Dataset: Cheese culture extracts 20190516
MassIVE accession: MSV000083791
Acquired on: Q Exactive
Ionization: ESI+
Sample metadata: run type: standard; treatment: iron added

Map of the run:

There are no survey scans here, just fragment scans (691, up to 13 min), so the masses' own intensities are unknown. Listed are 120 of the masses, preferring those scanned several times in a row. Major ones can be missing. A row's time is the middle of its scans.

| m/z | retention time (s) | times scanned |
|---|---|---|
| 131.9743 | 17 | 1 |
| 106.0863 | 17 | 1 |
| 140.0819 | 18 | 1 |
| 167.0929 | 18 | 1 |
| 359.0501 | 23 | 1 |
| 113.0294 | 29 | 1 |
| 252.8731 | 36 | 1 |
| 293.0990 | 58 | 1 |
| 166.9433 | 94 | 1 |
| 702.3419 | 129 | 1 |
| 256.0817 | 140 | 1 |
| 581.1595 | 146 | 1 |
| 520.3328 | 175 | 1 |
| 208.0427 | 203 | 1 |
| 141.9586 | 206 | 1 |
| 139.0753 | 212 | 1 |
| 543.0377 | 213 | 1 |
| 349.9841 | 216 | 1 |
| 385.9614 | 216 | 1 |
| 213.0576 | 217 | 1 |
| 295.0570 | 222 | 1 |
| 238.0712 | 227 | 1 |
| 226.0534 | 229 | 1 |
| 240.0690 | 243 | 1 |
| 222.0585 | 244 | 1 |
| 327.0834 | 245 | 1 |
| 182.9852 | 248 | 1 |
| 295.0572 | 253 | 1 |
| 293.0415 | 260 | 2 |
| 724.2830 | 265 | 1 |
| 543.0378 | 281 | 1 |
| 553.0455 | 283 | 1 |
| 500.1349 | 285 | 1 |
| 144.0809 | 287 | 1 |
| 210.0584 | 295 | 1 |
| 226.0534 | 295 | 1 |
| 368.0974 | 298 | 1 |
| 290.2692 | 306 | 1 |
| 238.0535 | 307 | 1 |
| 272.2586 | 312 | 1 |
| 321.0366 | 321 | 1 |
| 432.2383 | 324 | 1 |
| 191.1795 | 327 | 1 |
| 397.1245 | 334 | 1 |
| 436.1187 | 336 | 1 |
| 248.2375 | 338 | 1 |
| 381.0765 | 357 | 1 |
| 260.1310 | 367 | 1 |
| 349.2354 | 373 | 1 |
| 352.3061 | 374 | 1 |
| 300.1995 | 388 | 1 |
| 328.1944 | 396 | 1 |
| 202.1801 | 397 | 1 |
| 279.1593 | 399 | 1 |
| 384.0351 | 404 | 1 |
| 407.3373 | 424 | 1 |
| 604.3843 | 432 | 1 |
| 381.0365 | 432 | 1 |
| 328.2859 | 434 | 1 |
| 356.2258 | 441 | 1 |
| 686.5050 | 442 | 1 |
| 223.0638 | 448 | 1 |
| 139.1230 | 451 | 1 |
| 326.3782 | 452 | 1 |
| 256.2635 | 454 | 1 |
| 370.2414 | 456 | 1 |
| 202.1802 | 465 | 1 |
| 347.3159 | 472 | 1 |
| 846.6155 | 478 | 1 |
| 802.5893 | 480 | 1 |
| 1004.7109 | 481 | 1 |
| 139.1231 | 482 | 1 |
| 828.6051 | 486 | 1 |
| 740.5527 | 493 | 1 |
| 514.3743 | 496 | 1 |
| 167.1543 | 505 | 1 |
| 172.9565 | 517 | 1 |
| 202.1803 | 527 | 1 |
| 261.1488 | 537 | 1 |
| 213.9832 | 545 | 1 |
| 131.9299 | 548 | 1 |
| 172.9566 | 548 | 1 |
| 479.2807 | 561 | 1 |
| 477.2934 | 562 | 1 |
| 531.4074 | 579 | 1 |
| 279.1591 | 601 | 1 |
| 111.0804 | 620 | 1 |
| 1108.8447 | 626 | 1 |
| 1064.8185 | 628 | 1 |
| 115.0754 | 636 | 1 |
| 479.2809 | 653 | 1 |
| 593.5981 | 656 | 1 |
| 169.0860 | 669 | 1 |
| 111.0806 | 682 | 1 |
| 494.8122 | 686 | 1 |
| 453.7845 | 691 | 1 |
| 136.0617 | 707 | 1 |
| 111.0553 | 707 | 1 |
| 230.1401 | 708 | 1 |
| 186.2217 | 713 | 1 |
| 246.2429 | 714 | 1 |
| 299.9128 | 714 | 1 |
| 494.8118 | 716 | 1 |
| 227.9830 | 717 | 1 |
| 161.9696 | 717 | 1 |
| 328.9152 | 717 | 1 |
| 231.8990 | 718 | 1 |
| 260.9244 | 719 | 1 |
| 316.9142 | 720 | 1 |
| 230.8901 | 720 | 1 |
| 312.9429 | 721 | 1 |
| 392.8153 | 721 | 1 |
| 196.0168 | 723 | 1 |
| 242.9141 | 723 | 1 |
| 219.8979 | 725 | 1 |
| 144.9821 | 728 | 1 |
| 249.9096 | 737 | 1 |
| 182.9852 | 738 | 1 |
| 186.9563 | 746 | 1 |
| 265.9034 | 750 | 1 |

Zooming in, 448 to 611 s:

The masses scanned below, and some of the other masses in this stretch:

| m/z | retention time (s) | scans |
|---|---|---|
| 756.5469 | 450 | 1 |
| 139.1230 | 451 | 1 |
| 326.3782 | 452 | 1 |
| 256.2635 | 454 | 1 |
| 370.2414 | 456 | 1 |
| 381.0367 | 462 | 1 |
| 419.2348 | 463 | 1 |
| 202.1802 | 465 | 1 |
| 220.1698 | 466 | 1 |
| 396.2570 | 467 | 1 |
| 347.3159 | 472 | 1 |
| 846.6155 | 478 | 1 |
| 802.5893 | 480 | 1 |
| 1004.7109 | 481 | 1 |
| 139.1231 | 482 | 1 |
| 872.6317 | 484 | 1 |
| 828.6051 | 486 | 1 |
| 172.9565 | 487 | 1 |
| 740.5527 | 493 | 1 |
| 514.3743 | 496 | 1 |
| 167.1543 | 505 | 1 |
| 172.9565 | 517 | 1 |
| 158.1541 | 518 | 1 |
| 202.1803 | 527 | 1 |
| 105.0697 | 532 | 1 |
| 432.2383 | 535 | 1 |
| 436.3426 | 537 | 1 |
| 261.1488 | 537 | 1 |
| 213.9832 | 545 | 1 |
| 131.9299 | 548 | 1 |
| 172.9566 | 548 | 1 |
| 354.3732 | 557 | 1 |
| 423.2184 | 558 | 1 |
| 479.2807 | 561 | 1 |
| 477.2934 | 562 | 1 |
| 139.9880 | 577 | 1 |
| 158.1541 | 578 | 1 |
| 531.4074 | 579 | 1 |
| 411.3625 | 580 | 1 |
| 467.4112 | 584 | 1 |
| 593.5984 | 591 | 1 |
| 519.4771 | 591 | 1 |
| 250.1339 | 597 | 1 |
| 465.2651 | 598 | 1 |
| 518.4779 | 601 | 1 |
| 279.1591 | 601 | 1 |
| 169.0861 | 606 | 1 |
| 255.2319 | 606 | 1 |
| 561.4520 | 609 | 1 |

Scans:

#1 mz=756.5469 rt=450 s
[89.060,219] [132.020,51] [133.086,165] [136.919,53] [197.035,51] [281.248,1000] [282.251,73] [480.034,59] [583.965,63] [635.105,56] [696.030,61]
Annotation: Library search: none. Formula: undetermined.

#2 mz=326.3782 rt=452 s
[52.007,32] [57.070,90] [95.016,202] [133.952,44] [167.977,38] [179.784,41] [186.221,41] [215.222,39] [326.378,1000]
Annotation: Best ion formula, uncertain: C22H48N+.

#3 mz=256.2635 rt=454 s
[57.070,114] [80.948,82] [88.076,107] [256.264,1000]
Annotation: Likely formula C16H33NO ([M+H]+, ion C16H34NO+).
Chance of each structure for C16H33NO [M+H]+: Palmitamide, CCCCCCCCCCCCCCCC(N)=O (0.30); 2-methyl-N-(10-methylundecyl)propanamide, CC(C)CCCCCCCCCNC(=O)C(C)C (0.03); something else (0.67)
Peaks: 57.070 C4H9+; 88.076 C4H10NO+; 256.264 C16H34NO+ precursor

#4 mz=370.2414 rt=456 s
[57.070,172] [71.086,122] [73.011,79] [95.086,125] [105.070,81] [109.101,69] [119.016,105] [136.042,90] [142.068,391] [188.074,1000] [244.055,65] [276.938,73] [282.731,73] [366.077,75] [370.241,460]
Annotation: Formula C20H35NO3S ([M+H]+), rings plus double bonds: 4. No structure assigned.
Peaks: 57.070 C4H9+; 71.086 C5H11+; 73.011 C3H5S+; 95.086 C7H11+; 105.070 C8H9+; 109.101 C8H13+; 119.016 C4H7O2S+; 136.042 C4H10NO2S+; 142.068 C7H12NS+; 188.074 C8H14NO2S+; 370.241 C20H36NO3S+ precursor

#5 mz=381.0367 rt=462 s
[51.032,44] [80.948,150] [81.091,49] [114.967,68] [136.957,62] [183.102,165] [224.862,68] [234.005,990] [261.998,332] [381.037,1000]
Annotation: Best ion formula, uncertain: C19H13N2O3S2+.
Peaks: 114.967 C4H3S2+; 234.005 C11H8NOS2+; 381.037 C19H13N2O3S2+ precursor

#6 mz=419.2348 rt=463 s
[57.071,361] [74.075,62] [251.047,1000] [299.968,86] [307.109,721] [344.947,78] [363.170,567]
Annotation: Tentatively CC(C)(C)c1ccc(OP(=O)(O)Oc2ccccc2C(C)(C)C)c(C(C)(C)C)c1 or a related isomer (C24H35O4P, [M+H]+). Likely class: Organic phosphoric acids and derivatives.
Chance of each structure for C24H35O4P [M+H]+: CC(C)(C)c1ccc(OP(=O)(O)Oc2ccccc2C(C)(C)C)c(C(C)(C)C)c1 (0.22); CC(C)(C)c1ccc(OP(=O)(O)Oc2ccc(C(C)(C)C)cc2C(C)(C)C)cc1 (in silico) (0.05); something else (0.73)
Peaks: 57.071 C4H9+; 251.047 C12H12O4P+; 307.109 C16H20O4P+

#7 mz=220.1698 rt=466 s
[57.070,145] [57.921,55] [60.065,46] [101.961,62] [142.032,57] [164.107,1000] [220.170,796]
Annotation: Likely formula C14H21NO ([M+H]+, ion C14H22NO+).
Chance of each structure: 6-Ethoxy-2,3,4-trimethyl-1,2,3,4-tetrahydroquinoline, CCOc1ccc2c(c1)C(C)CC(C)(C)N2 as [M+H]+ (0.20); 1-(1-tert-butylpyridin-1-ium-3-yl)-2,2-dimethylpropan-1-one, CC(C)(C)C(=O)c1ccc[n+](C(C)(C)C)c1 as [M]+ (0.04); something else (0.76)
Peaks: 57.070 C4H9+; 164.107 C10H14NO+; 220.170 C14H22NO+ precursor

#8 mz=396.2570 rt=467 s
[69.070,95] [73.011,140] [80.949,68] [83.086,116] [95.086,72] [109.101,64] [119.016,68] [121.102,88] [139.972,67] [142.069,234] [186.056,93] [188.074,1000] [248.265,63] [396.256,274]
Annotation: Level 4: C22H37NO3S | [M+H]+.
Peaks: 69.070 C5H9+; 73.011 C3H5S+; 83.086 C6H11+; 95.086 C7H11+; 109.101 C8H13+; 119.016 C4H7O2S+; 121.102 C9H13+; 142.069 C7H12NS+; 188.074 C8H14NO2S+; 396.256 C22H38NO3S+ precursor

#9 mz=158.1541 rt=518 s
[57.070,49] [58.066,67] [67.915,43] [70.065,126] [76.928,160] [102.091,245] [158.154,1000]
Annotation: Likely formula C9H19NO ([M+H]+, ion C9H20NO+).
Peaks: 57.070 C4H9+; 58.066 C3H8N+; 70.065 C4H8N+; 102.091 C5H12NO+; 158.154 C9H20NO+ precursor

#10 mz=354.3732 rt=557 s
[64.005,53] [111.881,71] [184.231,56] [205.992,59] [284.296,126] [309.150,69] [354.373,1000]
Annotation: Best ion formula, uncertain: C23H48NO+.

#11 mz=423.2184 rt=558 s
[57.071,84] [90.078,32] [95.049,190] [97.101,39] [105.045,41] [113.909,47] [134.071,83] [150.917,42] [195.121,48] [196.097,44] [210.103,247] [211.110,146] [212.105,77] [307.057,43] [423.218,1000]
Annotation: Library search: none. Formula: undetermined.

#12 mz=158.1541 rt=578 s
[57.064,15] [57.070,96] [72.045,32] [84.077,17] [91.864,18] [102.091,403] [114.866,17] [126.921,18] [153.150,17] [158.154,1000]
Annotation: Likely formula C9H19NO ([M+H]+, ion C9H20NO+).
Peaks: 57.070 C4H9+; 72.045 C3H6NO+; 102.091 C5H12NO+; 158.154 C9H20NO+ precursor

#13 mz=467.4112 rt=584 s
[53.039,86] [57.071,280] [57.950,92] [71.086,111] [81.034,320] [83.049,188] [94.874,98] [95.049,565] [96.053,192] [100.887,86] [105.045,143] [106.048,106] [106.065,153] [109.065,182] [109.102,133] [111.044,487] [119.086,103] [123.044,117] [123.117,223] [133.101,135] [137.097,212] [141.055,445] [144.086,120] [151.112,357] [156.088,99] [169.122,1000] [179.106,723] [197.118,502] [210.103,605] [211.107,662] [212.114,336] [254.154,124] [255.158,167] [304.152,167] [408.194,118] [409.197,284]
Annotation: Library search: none. Formula: undetermined.

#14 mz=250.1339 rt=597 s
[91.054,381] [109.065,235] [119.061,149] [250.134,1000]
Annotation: Likely formula C16H15N3 ([M+H]+, ion C16H16N3+).
Peaks: 91.054 C7H7+; 119.061 C7H7N2+; 250.134 C16H16N3+ precursor

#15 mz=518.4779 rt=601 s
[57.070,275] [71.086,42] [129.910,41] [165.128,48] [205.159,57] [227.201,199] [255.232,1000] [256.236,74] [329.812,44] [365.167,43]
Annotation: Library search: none. Candidate ion formulas, none certain: C30H64NO5+, score 0.87. If right, neutral C30H60O5, [M+NH4]+. Under C30H64NO5+: peaks explained: 255.232 C16H31O2+, 227.201 C14H27O2+, 205.159 C14H21O+, 165.128 C11H17O+, 71.086 C5H11+, 57.070 C4H9+.

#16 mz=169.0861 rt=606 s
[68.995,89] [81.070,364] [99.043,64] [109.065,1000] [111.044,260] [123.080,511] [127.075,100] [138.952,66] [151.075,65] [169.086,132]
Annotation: Likely formula C9H12O3 ([M+H]+, ion C9H13O3+).
Chance of each structure for C9H12O3 [M+H]+: 3-methyl-2-(3-oxobutyl)-2H-furan-5-one, CC(=O)CCC1OC(=O)C=C1C (0.40); 3,5-dimethyl-5-(2-oxopropyl)furan-2-one, CC(=O)CC1(C)C=C(C)C(=O)O1 (0.10); CC(=O)CCC1=C(C)COC1=O (in silico) (0.05); something else (0.45)
Peaks: 81.070 C6H9+; 99.043 C5H7O2+; 109.065 C7H9O+; 111.044 C6H7O2+; 123.080 C8H11O+; 127.075 C7H11O2+; 151.075 C9H11O2+; 169.086 C9H13O3+ precursor

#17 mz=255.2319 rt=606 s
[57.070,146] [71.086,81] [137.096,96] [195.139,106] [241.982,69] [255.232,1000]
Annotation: The ion is C16H31O2+.
Chance of each structure for C16H30O2 [M+H]+: 6-ethyldecan-5-yl 2-methylprop-2-enoate, C=C(C)C(=O)OC(CCCC)C(CC)CCCC (0.08); (3-butyl-3-methyloctan-2-yl) prop-2-enoate, C=CC(=O)OC(C)C(C)(CCCC)CCCCC (0.05); something else (0.87)
Peaks: 57.070 C4H9+; 71.086 C5H11+; 137.096 C9H13O+; 255.232 C16H31O2+ precursor

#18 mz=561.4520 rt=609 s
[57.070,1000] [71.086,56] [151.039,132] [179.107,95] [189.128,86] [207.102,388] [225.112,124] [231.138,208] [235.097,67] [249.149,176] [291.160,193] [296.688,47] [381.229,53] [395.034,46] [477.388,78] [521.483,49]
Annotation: Likely formula C35H60O5 ([M+H]+, ion C35H61O5+).
Peaks: 57.070 C4H9+; 71.086 C5H11+; 151.039 C8H7O3+; 179.107 C11H15O2+; 189.128 C13H17O+; 207.102 C12H15O3+; 225.112 C12H17O4+; 231.138 C15H19O2+; 235.097 C13H15O4+; 249.149 C15H21O3+; 291.160 C17H23O4+

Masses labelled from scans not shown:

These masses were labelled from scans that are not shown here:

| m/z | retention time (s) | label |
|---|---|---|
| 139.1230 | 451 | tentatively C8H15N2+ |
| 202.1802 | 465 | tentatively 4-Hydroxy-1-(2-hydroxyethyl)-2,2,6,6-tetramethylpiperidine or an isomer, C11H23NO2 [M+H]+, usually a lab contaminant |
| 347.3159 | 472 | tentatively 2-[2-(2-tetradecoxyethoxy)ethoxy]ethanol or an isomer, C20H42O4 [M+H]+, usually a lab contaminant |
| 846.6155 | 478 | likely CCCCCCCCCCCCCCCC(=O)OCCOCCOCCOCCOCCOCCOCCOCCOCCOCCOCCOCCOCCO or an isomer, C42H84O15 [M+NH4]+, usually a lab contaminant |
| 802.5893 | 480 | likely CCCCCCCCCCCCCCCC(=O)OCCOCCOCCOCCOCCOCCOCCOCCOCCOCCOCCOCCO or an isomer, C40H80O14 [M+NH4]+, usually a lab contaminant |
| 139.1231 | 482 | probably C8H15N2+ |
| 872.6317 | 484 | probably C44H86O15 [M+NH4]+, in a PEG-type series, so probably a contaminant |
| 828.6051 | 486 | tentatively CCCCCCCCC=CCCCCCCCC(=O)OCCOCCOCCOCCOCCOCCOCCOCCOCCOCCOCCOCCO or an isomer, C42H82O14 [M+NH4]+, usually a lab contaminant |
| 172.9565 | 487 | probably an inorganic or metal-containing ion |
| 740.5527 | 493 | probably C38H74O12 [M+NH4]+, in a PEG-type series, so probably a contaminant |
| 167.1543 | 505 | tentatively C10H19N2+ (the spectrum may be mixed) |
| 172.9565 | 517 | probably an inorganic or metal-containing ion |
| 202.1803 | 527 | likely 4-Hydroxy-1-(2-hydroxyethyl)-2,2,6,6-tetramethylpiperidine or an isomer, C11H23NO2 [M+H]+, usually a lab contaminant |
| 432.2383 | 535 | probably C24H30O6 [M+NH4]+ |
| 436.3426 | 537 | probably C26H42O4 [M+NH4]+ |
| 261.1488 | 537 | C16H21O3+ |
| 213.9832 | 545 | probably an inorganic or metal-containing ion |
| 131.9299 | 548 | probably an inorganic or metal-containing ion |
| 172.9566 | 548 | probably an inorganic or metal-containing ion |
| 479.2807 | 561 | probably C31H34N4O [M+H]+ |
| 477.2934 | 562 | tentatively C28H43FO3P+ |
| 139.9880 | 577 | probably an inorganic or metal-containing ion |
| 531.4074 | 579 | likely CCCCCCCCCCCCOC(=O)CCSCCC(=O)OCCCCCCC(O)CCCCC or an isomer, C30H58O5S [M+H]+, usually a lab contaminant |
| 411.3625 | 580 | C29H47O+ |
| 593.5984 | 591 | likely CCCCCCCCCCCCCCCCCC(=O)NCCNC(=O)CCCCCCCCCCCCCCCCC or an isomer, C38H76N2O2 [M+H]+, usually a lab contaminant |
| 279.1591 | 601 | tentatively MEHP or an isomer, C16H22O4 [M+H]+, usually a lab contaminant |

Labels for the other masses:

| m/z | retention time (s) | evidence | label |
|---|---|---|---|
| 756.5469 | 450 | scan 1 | unknown |
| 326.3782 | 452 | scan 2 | tentatively C22H48N+ |
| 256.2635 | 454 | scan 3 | probably C16H33NO [M+H]+ |
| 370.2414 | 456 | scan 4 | probably C20H35NO3S [M+H]+ |
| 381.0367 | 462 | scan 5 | tentatively C19H13N2O3S2+ |
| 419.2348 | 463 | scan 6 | tentatively CC(C)(C)c1ccc(OP(=O)(O)Oc2ccccc2C(C)(C)C)c(C(C)(C)C)c1 or an isomer, C24H35O4P [M+H]+, usually a lab contaminant |
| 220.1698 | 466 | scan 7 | probably C14H21NO [M+H]+ |
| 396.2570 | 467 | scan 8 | probably C22H37NO3S [M+H]+ |
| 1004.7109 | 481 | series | likely an ethoxylated polymer, in a series with steps of C2H4O |
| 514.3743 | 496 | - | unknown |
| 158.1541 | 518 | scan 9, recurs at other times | probably C9H19NO [M+H]+ (perhaps background, or a peak's tail) |
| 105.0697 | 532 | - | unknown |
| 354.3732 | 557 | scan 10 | tentatively C23H48NO+ |
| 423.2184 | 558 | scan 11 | unknown |
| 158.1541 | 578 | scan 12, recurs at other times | probably C9H19NO [M+H]+ (perhaps background, or a peak's tail) |
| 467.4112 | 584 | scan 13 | unknown |
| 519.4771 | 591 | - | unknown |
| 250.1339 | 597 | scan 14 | probably C16H15N3 [M+H]+ |
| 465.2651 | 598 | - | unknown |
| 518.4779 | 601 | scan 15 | unknown |
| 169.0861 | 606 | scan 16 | probably C9H12O3 [M+H]+ |
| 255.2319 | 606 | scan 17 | C16H31O2+ |
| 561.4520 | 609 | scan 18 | probably C35H60O5 [M+H]+ |